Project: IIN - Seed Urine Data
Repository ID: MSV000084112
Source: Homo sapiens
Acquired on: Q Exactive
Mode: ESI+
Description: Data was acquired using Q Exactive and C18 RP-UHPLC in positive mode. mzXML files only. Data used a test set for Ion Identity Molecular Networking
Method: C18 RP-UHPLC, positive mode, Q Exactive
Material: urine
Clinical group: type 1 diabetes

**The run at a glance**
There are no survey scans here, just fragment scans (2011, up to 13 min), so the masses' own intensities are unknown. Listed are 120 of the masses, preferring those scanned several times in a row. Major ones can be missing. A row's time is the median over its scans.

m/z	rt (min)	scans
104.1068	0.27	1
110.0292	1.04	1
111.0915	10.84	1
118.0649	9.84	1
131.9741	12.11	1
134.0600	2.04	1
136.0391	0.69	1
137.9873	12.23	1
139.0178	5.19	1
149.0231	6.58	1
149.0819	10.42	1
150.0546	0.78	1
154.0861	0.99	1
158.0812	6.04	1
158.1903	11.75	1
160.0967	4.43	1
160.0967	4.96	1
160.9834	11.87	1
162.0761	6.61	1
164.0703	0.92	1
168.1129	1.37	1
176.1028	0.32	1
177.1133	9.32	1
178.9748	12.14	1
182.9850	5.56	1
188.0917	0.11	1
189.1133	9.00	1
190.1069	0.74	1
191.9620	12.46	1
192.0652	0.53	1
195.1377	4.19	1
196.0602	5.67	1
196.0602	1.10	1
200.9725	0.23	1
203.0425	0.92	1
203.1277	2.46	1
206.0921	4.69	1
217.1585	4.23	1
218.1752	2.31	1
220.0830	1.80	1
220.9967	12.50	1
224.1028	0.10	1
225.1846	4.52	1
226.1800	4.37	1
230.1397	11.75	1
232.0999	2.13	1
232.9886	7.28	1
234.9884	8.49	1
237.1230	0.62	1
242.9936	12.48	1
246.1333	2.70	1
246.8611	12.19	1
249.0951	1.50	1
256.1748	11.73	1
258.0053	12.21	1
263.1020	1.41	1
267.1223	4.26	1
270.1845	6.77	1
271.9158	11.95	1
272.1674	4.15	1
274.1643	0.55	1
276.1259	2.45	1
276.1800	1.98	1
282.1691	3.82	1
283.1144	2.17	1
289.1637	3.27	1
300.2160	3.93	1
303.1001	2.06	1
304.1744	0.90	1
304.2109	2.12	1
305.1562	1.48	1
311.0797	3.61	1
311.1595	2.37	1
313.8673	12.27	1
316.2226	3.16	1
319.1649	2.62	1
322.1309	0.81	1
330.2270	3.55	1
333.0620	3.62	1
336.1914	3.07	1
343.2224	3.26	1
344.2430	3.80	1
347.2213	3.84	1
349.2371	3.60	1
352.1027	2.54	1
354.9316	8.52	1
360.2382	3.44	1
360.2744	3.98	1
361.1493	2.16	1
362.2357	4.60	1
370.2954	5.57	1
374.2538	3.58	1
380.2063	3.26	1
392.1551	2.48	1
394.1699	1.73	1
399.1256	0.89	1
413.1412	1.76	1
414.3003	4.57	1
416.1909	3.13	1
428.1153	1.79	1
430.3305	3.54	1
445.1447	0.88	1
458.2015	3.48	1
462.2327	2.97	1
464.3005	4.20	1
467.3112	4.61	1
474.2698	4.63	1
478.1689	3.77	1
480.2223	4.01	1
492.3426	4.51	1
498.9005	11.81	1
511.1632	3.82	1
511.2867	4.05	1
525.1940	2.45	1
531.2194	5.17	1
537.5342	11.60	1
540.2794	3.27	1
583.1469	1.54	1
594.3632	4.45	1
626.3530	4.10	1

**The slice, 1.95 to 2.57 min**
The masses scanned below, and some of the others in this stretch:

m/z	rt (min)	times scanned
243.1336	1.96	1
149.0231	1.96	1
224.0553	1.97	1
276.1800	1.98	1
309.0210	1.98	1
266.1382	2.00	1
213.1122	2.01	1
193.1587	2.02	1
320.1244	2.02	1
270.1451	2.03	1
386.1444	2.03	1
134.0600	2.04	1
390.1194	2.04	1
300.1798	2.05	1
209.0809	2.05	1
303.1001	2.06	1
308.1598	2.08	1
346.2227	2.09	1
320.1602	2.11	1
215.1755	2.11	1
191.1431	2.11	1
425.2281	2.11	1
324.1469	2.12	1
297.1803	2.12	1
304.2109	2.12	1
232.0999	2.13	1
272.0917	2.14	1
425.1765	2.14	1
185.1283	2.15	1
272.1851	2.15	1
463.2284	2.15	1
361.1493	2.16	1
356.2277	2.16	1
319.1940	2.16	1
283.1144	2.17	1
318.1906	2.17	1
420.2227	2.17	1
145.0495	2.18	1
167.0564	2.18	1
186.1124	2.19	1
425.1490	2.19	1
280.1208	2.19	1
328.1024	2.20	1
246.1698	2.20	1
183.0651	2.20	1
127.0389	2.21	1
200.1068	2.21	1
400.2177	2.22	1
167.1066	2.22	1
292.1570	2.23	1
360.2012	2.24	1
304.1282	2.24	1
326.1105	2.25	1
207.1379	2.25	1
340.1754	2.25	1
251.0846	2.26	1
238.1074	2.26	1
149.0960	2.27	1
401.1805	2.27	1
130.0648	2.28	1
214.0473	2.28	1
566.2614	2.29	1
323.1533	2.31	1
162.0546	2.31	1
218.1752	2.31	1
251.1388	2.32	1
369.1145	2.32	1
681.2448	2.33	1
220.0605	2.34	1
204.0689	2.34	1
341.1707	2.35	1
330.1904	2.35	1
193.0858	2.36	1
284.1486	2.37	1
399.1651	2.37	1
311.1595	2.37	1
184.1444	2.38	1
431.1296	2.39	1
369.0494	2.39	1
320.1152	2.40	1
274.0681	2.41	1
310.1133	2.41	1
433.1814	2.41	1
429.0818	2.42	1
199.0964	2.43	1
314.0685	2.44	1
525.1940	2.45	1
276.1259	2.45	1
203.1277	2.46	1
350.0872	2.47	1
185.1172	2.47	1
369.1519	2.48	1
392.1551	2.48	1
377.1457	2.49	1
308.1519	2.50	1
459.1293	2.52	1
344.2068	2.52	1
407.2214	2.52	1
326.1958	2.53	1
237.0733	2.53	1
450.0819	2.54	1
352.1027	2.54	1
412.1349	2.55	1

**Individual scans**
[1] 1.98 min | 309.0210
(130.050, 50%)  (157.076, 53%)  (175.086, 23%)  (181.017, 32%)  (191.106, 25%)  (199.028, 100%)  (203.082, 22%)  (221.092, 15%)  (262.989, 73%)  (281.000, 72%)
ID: Probably not a sample metabolite as such: calcium adduct ion, CaC11H13N2O4S+. (p = 0.55)

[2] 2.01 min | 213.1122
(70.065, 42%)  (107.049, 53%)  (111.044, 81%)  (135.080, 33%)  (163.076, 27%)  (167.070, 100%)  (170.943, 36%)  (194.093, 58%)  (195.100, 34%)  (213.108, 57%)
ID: Losses from the precursor: C2H6O to 167.070. Fragments with one fitting formula: 135.080 C9H11O+, 111.044 C6H7O2+, 107.049 C7H7O+, 70.065 C4H8N+. Commonly read as 70.065 (proline immonium), though other structures fit. No confident formula. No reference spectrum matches.

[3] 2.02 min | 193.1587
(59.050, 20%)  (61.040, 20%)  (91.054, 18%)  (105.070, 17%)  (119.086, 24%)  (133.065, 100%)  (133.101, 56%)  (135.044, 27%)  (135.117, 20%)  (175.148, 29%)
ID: Ion formula C13H21O+; adduct and structure open. (p = 0.98).
Peaks: 175.148 C13H19+ loss of H2O; 135.117 C10H15+ loss of C3H6O; 133.101 C10H13+ loss of C3H8O; 119.086 C9H11+ loss of C4H10O; 105.070 C8H9+ loss of C5H12O; 91.054 C7H7+; 59.050 C3H7O+
Chance of each structure for C13H20O [M+H]+: beta-ionone, CC(=O)C=CC1=C(C)CCCC1(C)C: 0.33; 2,5,5,8a-tetramethyl-3,8-dihydro-2H-chromene, CC1CC=C2C(C)(C)C=CCC2(C)O1: 0.07; Edulan II, CC1CC=C2C(C)(C)CC=CC2(C)O1: 0.07; other: 0.53

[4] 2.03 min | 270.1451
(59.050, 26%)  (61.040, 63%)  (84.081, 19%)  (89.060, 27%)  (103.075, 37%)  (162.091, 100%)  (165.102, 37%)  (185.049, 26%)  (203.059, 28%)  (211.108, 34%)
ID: Fragments with one fitting formula: 103.075 C5H11O2+, 89.060 C4H9O2+, 84.081 C5H10N+, 59.050 C3H7O+. Commonly read as 89.060 (polyethylene glycol unit), 84.081 (lysine or pipecolate immonium), though other structures fit. Formula candidates: C12H20N3O4+ 0.09. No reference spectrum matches.

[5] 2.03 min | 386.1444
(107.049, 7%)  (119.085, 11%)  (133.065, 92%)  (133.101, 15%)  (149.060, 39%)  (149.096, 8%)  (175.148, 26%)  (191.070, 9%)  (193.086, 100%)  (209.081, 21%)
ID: C17H24NO9+; most likely C17H20O9 as [M+NH4]+. No structure assigned. This scan alone may not settle the call. (p = 0.89).
Peaks: 209.081 C11H13O4+; 193.086 C11H13O3+; 191.070 C11H11O3+; 175.148 C13H19+; 149.096 C10H13O+; 149.060 C9H9O2+; 133.101 C10H13+; 133.065 C9H9O+; 119.085 C9H11+; 107.049 C7H7O+

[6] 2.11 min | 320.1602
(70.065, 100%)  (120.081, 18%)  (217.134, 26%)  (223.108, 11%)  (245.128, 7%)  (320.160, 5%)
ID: Likely Pro-Phe-Gly, O=C(O)CNC(=O)C(Cc1ccccc1)NC(=O)C1CCCN1 or a close isomer (C16H21N3O4, [M+H]+). (p = 0.78). Class: Polypeptides.
Peaks: 320.160 C16H22N3O4+ (precursor); 245.128 C14H17N2O2+ loss of C2H5NO2; 223.108 C11H15N2O3+ loss of C5H7NO; 217.134 C13H17N2O+; 120.081 C8H10N+; 70.065 C4H8N+

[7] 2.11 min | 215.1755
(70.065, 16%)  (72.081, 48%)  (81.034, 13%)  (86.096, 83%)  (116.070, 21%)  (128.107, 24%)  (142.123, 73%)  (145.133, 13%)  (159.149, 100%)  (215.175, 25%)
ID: Likely N-[5-(propanoylamino)pentyl]propanamide, CCC(=O)NCCCCCNC(=O)CC (C11H22N2O2, [M+H]+). (p = 0.71). Class: Carboxylic acids and derivatives.
Peaks: 215.175 C11H23N2O2+ (precursor); 159.149 C8H19N2O+ from *NCCCCCNC(=O)CC; 145.133 C7H17N2O+ loss of C4H6O; 142.123 C8H16NO+ from *CCCCCNC(=O)CC; 128.107 C7H14NO+ from *CCCCNC(=O)CC; 116.070 C5H10NO2+ loss of C6H13N; 86.096 C5H12N+; 81.034 C5H5O+; 72.081 C4H10N+; 70.065 C4H8N+
Chance of each structure for C11H22N2O2 [M+H]+: N-[5-(propanoylamino)pentyl]propanamide, CCC(=O)NCCCCCNC(=O)CC: 0.71; other: 0.29

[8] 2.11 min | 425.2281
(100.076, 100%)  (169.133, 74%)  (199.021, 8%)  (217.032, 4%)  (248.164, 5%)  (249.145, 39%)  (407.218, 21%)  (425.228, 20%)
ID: Losses from the precursor: H2O to 407.218. Fragments with one fitting formula: 169.133 C9H17N2O+, 100.076 C5H10NO+. No confident formula. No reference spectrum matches.

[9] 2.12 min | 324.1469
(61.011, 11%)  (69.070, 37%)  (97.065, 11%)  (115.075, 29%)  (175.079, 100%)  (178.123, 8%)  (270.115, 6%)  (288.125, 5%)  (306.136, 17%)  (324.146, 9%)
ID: Losses from the precursor: H2O to 306.136. Formula candidates: C13H26NO6S+ 0.64. If right, neutral C13H25NO6S, [M+H]+. If C13H26NO6S+: assigned product ions: 306.136 C13H24NO5S+, 288.125 C13H22NO4S+, 270.115 C13H20NO3S+, 178.123 C11H16NO+, 175.079 C8H15O2S+, 115.075 C6H11O2+, 97.065 C6H9O+, 69.070 C5H9+, 61.011 C2H5S+. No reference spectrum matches.

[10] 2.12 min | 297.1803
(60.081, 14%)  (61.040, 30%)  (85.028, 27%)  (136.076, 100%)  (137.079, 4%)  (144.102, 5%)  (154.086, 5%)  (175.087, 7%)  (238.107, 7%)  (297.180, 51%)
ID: Formula candidates: C15H25N2O4+ 0.89. If right, neutral C15H24N2O4, [M+H]+. If C15H25N2O4+: assigned ions: 238.107 C12H16NO4+, 154.086 C8H12NO2+, 144.102 C7H14NO2+, 136.076 C8H10NO+, 85.028 C4H5O2+, 60.081 C3H10N+. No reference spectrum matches.

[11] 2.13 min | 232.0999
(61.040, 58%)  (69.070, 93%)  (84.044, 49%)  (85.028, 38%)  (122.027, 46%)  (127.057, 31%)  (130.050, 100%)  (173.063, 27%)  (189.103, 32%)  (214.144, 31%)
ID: C10H18NO3S+; most likely C10H17NO3S as [M+H]+. No structure assigned. (p = 0.75). Class: Carboxylic acids and derivatives.
Peaks: 173.063 C8H13O2S+ loss of C2H5NO; 130.050 C5H8NO3+; 127.057 C7H11S+; 122.027 C3H8NO2S+; 85.028 C4H5O2+; 84.044 C4H6NO+; 69.070 C5H9+

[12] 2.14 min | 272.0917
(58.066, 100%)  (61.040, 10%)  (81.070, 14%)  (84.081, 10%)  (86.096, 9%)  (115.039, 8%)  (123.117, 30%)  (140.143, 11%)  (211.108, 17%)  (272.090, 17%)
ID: Ion formula probably C10H19NNaO4S+. Another ion of the same compound would help confirm this. (p = 0.63).
Peaks: 272.090 C10H19NNaO4S+ (precursor); 140.143 C9H18N+; 123.117 C9H15+; 115.039 C5H7O3+; 86.096 C5H12N+; 84.081 C5H10N+; 81.070 C6H9+; 58.066 C3H8N+

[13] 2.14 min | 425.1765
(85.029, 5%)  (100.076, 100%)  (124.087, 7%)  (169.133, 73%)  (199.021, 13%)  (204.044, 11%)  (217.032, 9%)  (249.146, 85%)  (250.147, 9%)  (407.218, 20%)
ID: Ion formula probably C19H30NaO9+. Another ion of the same compound would help confirm this. Some main peaks are unassigned, so the spectrum may be mixed.

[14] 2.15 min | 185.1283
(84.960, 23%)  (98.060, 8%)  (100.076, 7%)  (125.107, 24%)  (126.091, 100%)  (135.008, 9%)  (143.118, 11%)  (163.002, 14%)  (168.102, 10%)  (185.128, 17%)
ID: C9H17N2O2+; most likely C9H16N2O2 as [M+H]+. No structure assigned. (p = 0.76).
Peaks: 185.128 C9H17N2O2+ (precursor); 168.102 C9H14NO2+ loss of NH3; 143.118 C7H15N2O+ loss of C2H2O; 126.091 C7H12NO+ loss of C2H5NO; 125.107 C7H13N2+ loss of C2H4O2; 100.076 C5H10NO+ loss of C4H7NO; 98.060 C5H8NO+ loss of C4H9NO
Chance of each structure for C9H16N2O2 [M+H]+: N-[3-(2-oxopyrrolidin-1-yl)propyl]acetamide, CC(=O)NCCCN1CCCC1=O: 0.46; other: 0.54

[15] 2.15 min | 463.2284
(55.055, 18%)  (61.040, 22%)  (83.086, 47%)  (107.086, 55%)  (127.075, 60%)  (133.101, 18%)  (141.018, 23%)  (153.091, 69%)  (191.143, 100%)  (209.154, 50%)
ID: Formula candidates: C20H35N2O10+ 0.52. If C20H35N2O10+: assigned ions: 209.154 C13H21O2+, 191.143 C13H19O+, 153.091 C9H13O2+, 141.018 C6H5O4+, 133.101 C10H13+, 127.075 C7H11O2+, 107.086 C8H11+, 83.086 C6H11+, 55.055 C4H7+. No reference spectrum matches.

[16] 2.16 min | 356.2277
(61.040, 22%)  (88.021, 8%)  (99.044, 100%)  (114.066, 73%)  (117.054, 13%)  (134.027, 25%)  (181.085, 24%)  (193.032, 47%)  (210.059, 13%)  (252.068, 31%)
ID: Ion formula probably C15H34NO8+. This scan alone may not settle the call.

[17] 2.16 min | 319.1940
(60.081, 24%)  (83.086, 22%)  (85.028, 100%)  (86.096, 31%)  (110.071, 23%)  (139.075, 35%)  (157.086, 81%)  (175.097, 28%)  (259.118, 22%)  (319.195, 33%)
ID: A weak lead: CAR 8:1;O2, C15H27NO6, [M+H]+. The selected precursor is its M+1 isotope peak. (p = 0.65)

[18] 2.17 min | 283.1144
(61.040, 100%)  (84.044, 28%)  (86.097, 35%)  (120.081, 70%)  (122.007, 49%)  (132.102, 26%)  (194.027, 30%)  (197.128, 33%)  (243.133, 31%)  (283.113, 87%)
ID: Fragments with one fitting formula: 84.044 C4H6NO+. Commonly read as 84.044 (glutamate or glutamine fragment), though other structures fit. No confident formula. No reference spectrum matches.

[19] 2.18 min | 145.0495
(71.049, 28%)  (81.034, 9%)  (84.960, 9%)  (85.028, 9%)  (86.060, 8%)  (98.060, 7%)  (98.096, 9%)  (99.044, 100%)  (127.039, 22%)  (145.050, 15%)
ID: Ion formula C6H9O4+; adduct and structure open. (p = 1.00).
Peaks: 145.050 C6H9O4+ (precursor); 127.039 C6H7O3+ loss of H2O; 99.044 C5H7O2+ loss of CH2O2; 85.028 C4H5O2+ loss of C2H4O2; 81.034 C5H5O+ loss of CH2O2 + H2O; 71.049 C4H7O+ loss of C2H2O3

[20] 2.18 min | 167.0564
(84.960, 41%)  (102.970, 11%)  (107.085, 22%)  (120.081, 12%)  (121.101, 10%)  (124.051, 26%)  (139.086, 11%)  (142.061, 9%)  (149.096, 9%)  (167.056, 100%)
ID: C6H7N4O2+; most likely C6H6N4O2 as [M+H]+. No structure assigned.

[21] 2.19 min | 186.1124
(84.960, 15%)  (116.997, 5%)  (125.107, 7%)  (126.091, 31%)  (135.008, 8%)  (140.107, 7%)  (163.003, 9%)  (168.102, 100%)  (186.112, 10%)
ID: C9H16NO3+; most likely C9H15NO3 as [M+H]+. No structure assigned. (p = 0.78).
Peaks: 186.112 C9H16NO3+ (precursor); 168.102 C9H14NO2+ loss of H2O; 140.107 C8H14NO+ loss of CH2O2; 126.091 C7H12NO+ loss of C2H4O2

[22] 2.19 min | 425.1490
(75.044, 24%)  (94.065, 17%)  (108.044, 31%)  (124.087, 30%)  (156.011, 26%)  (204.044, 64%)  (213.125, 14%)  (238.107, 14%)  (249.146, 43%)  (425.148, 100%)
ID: C18H25N4O6S+; most likely C18H24N4O6S as [M+H]+. No structure assigned. (p = 0.87).
Peaks: 425.148 C18H25N4O6S+ (precursor); 249.146 C13H19N3O2+•; 238.107 C12H16NO4+; 156.011 C6H6NO2S+; 124.087 C6H10N3+; 108.044 C6H6NO+; 94.065 C6H8N+; 75.044 C3H7O2+
Chance of each structure for C18H24N4O6S [M+H]+: Cc1cc(C)nc(NS(=O)(=O)c2ccc(NC3OC(C)C(O)C(O)C3O)cc2)n1 (in silico): 0.21; other: 0.79

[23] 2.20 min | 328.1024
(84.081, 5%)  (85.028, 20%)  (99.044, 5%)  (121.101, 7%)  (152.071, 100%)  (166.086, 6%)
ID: Likely Acetaminophen glucuronide, CC(=O)Nc1ccc(OC2OC(C(=O)O)C(O)C(O)C2O)cc1 or a close isomer (C14H17NO8, [M+H]+). (p = 0.86). Class: Organooxygen compounds.
Peaks: 166.086 C9H12NO2+; 152.071 C8H10NO2+; 121.101 C9H13+; 99.044 C5H7O2+; 85.028 C4H5O2+; 84.081 C5H10N+

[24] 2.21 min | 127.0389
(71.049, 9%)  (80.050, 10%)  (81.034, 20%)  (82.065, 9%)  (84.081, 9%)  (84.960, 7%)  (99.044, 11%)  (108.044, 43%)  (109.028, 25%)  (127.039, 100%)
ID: Losses from the precursor: H2O to 109.028, CO to 99.044, CH2O2 to 81.034. Fragments with one fitting formula: 109.028 C6H5O2+, 99.044 C5H7O2+, 81.034 C5H5O+, 71.049 C4H7O+. No confident formula. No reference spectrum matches.

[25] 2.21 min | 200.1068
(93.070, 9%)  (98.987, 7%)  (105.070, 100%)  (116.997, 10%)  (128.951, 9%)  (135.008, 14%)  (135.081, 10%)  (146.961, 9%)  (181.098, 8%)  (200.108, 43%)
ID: Ion formula probably C13H14NO+. (p = 0.84).
Peaks: 200.108 C13H14NO+ (precursor); 135.081 C9H11O+ loss of C4H3N; 105.070 C8H9+ loss of C5H5NO; 93.070 C7H9+

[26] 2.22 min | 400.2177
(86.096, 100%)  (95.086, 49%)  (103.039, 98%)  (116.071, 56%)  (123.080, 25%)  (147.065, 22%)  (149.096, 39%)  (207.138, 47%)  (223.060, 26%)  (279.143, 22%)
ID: Probably not a sample metabolite as such: magnesium adduct ion, MgC18H34NO7+. (p = 0.54)

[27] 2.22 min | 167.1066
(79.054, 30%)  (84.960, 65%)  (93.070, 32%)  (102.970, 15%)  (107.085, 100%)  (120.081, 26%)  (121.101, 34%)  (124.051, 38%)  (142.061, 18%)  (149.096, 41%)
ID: Losses from the precursor: H2O to 149.096, CH2O2 to 121.101, C2H4O2 to 107.085. Fragments with one fitting formula: 149.096 C10H13O+, 124.051 C5H6N3O+, 121.101 C9H13+, 120.081 C8H10N+, 107.085 C8H11+, 93.070 C7H9+, 79.054 C6H7+. Commonly read as 120.081 (phenylalanine immonium), though other structures fit. No confident formula. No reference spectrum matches.

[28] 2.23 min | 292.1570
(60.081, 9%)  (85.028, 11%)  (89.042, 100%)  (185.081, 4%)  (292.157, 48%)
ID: Ion formula probably C13H26NO4S+. This scan alone may not settle the call. (p = 0.77).
Peaks: 292.157 C13H26NO4S+ (precursor); 185.081 C9H13O4+; 89.042 C4H9S+; 85.028 C4H5O2+; 60.081 C3H10N+

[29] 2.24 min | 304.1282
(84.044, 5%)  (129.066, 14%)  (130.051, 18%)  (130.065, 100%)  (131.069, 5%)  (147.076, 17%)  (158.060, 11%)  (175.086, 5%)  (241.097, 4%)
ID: Likely indol-3-ylacetylglutamine, NC(=O)CCC(NC(=O)Cc1c[nH]c2ccccc12)C(=O)O (C15H17N3O4, [M+H]+). (p = 0.72). Class: Carboxylic acids and derivatives.
Peaks: 241.097 C14H13N2O2+ loss of CH5NO2; 175.086 C10H11N2O+ from *NC(=O)Cc1c[nH]c2ccccc12; 158.060 C10H8NO+ from *C(=O)Cc1c[nH]c2ccccc12; 147.076 C5H11N2O3+ from *NC(CCC(N)=O)C(=O)O; 130.065 C9H8N+ indolylmethyl (quinolinium); 130.051 C5H8NO3+ from *C(CCC(N)=O)C(=O)O; 129.066 C5H9N2O2+; 84.044 C4H6NO+
Chance of each structure for C15H17N3O4 [M+H]+: indol-3-ylacetylglutamine, NC(=O)CCC(NC(=O)Cc1c[nH]c2ccccc12)C(=O)O: 0.72; other: 0.28

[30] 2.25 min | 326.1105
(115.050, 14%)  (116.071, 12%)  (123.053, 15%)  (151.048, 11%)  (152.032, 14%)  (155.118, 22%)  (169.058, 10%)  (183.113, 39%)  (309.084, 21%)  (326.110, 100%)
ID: Comes out with scan 29, and together they fit one molecule, C15H17N3O4, as [M+H]+ there and [M+Na]+ here. The ion is then C15H17N3NaO4+.
Peaks: 326.110 C15H17N3NaO4+ (precursor); 309.084 C15H14N2NaO4+ loss of NH3; 183.113 C9H15N2O2+; 169.058 C5H10N2NaO3+; 152.032 C5H7NNaO3+; 151.048 C5H8N2NaO2+; 123.053 C4H8N2NaO+; 116.071 C5H10NO2+; 115.050 C4H7N2O2+
Chance of each structure for C15H17N3O4 [M+Na]+: indol-3-ylacetylglutamine, NC(=O)CCC(NC(=O)Cc1c[nH]c2ccccc12)C(=O)O: 0.35; other: 0.65

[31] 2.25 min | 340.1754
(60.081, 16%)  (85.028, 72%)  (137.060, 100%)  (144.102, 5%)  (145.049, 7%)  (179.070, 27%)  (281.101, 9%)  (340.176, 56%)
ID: C17H26NO6+; most likely C17H25NO6 as [M+H]+. No structure assigned. (p = 0.87). Class: Fatty Acyls.
Peaks: 340.176 C17H26NO6+ (precursor); 281.101 C14H17O6+ loss of C3H9N; 179.070 C10H11O3+; 145.049 C6H9O4+; 144.102 C7H14NO2+; 137.060 C8H9O2+; 85.028 C4H5O2+; 60.081 C3H10N+
Chance of each structure for C17H25NO6 [M+H]+: COc1cc(CCC(=O)OC(CC(=O)[O-])C[N+](C)(C)C)ccc1O (in silico): 0.16; other: 0.84

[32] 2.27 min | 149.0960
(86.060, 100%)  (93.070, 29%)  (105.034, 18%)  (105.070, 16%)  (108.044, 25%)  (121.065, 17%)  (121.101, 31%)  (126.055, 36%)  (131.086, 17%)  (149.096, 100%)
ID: Ion formula C10H13O+; adduct and structure open. (p = 1.00).
Peaks: 149.096 C10H13O+ (precursor); 131.086 C10H11+ loss of H2O; 121.101 C9H13+ loss of CO; 121.065 C8H9O+ loss of C2H4; 105.070 C8H9+ loss of C2H4O; 105.034 C7H5O+ loss of C3H8; 93.070 C7H9+ loss of C3H4O

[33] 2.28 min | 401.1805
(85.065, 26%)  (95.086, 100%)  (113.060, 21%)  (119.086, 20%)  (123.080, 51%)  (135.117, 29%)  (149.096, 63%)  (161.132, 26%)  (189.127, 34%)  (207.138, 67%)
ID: C19H29O9+; most likely C19H28O9 as [M+H]+. No structure assigned. (p = 0.85).
Peaks: 207.138 C13H19O2+; 189.127 C13H17O+; 161.132 C12H17+; 149.096 C10H13O+; 135.117 C10H15+; 123.080 C8H11O+; 119.086 C9H11+; 113.060 C6H9O2+; 95.086 C7H11+; 85.065 C5H9O+

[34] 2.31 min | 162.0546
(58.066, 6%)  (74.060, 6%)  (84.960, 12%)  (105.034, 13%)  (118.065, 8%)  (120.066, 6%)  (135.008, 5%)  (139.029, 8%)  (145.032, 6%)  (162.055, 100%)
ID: Ion formula probably C9H8NO2+.

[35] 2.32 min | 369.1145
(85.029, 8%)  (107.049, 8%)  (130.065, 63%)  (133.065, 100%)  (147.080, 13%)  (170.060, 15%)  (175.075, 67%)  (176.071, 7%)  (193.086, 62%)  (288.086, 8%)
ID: Fragments with one fitting formula: 130.065 C9H8N+, 107.049 C7H7O+, 85.029 C4H5O2+. Commonly read as 130.065 (indole methylene), though other structures fit. No confident formula. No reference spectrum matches.

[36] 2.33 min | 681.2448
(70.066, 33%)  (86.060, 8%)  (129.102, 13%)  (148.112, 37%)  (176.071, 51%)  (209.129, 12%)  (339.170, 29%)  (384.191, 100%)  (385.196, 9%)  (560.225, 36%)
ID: Fragments with one fitting formula: 148.112 C10H14N+, 86.060 C4H8NO+, 70.066 C4H8N+. Commonly read as 70.066 (proline immonium), though other structures fit. No confident formula. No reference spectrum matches.

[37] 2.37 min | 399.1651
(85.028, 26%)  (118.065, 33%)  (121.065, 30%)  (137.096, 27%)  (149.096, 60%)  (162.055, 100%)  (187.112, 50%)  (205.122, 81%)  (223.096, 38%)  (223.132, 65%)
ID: Fragments with one fitting formula: 149.096 C10H13O+, 137.096 C9H13O+, 121.065 C8H9O+, 118.065 C8H8N+, 85.028 C4H5O2+. Formula candidates: C20H23N4O5+ 0.11. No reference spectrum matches.

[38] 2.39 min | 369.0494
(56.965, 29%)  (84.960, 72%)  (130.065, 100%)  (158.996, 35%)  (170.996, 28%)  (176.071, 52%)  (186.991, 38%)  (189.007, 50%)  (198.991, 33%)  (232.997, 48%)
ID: Probably not a sample metabolite as such: calcium adduct ion, CaC15H16NO6Na+. (p = 0.62)

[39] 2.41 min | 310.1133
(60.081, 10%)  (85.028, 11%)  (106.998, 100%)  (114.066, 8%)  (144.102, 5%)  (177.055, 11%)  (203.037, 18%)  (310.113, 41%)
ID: Fragments with one fitting formula: 85.028 C4H5O2+, 60.081 C3H10N+. Formula candidates: C12H24NO4S2+ 0.13. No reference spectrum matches.

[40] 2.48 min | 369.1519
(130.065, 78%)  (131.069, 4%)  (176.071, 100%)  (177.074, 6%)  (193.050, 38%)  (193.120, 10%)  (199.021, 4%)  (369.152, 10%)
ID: C16H26NaO8+; most likely C16H26O8 as [M+Na]+. No structure assigned. Some main peaks are unassigned, so the spectrum may be mixed.

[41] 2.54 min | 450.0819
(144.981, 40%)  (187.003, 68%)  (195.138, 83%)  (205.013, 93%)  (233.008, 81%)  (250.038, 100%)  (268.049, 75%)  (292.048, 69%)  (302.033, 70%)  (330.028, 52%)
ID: Formula candidates: C15H22N3O9P2+ 0.17. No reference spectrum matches.

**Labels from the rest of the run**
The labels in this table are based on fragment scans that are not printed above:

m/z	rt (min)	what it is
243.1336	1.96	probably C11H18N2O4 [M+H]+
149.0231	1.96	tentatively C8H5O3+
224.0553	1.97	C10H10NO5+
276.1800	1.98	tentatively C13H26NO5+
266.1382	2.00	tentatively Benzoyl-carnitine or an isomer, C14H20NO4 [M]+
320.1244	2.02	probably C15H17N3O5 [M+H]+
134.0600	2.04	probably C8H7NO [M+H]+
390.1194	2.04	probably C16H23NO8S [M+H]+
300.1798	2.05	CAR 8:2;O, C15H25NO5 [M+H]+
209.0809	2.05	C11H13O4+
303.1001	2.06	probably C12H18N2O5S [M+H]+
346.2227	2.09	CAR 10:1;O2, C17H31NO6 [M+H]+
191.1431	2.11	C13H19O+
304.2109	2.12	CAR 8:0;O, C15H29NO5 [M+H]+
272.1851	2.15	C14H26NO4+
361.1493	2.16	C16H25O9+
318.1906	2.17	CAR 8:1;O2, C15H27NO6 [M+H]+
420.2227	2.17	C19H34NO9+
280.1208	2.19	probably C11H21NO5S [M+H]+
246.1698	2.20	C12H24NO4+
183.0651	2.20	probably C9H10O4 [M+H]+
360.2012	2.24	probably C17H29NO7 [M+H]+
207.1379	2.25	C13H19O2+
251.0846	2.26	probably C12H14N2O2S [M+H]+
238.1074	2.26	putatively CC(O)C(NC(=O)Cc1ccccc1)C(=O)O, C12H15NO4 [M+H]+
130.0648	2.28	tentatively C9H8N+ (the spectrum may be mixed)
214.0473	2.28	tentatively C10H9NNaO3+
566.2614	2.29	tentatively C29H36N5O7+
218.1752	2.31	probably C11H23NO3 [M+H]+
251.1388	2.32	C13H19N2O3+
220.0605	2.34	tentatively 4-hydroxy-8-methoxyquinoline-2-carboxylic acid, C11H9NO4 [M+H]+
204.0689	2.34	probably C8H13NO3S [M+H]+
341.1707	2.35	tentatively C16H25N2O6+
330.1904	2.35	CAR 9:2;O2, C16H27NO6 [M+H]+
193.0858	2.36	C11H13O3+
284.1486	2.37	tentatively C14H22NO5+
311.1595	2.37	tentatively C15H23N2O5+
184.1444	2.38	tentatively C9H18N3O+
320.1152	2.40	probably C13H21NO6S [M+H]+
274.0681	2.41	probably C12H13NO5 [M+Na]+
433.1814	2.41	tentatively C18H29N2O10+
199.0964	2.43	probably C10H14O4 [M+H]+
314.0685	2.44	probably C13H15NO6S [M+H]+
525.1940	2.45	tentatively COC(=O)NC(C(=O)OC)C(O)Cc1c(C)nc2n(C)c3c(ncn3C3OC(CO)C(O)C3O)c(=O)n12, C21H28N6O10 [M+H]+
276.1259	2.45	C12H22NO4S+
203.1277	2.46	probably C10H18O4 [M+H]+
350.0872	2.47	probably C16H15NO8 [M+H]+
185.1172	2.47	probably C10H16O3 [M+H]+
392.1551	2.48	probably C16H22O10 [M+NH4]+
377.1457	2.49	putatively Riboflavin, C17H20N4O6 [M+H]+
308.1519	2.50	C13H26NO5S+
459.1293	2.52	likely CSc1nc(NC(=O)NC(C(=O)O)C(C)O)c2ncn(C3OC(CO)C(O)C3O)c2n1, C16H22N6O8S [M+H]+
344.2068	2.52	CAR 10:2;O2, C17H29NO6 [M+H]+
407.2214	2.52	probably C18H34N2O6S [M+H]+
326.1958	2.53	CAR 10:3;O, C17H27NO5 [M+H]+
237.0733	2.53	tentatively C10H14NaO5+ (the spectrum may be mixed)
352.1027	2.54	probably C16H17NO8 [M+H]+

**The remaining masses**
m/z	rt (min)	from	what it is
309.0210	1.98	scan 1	probably a calcium adduct ion
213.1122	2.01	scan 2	not assigned
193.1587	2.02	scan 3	C13H21O+
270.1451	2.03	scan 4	not assigned
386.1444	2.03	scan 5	probably C17H20O9 [M+NH4]+
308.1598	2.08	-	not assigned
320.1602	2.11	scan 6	likely Pro-Phe-Gly or an isomer, C16H21N3O4 [M+H]+
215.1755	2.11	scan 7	likely N-[5-(propanoylamino)pentyl]propanamide, C11H22N2O2 [M+H]+, usually a lab contaminant
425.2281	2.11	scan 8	not assigned
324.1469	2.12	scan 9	not assigned
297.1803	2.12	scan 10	not assigned
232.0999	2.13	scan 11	probably C10H17NO3S [M+H]+
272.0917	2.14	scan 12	tentatively C10H19NNaO4S+
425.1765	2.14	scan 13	tentatively C19H30NaO9+ (the spectrum may be mixed)
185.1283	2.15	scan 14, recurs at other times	probably C9H16N2O2 [M+H]+ (perhaps background, or a peak's tail)
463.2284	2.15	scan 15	not assigned
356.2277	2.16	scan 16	tentatively C15H34NO8+
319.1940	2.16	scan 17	perhaps an isotope peak of C15H28NO6+
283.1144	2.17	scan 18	not assigned
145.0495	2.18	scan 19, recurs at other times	C6H9O4+ (perhaps background, or a peak's tail)
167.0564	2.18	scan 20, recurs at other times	probably C6H6N4O2 [M+H]+ (perhaps background, or a peak's tail)
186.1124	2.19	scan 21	probably C9H15NO3 [M+H]+
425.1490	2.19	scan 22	probably C18H24N4O6S [M+H]+
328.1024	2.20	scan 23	likely Acetaminophen glucuronide or an isomer, C14H17NO8 [M+H]+
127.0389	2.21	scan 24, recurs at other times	not assigned (perhaps background, or a peak's tail)
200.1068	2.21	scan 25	tentatively C13H14NO+
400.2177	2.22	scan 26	probably a magnesium adduct ion
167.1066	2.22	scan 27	not assigned
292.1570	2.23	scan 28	tentatively C13H26NO4S+
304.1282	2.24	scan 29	likely indol-3-ylacetylglutamine, C15H17N3O4 [M+H]+
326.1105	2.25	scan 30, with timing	probably [M+Na]+ of the molecule that gives 304.1282 (likely indol-3-ylacetylglutamine)
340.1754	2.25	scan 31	probably C17H25NO6 [M+H]+
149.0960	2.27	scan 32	C10H13O+
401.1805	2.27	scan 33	probably C19H28O9 [M+H]+
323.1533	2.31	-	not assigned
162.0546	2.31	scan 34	tentatively C9H8NO2+
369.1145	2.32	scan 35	not assigned
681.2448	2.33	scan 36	not assigned
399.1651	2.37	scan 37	not assigned
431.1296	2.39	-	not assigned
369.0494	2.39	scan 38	probably a calcium adduct ion
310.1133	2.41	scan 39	not assigned
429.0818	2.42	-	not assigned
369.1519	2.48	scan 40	probably C16H26O8 [M+Na]+ (the spectrum may be mixed)
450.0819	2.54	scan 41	not assigned
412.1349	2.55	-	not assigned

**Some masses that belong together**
- At 2.24 min, 2 masses probably come from one molecule, likely indol-3-ylacetylglutamine (C15H17N3O4): 304.1282 [M+H]+ and 326.1105 [M+Na]+.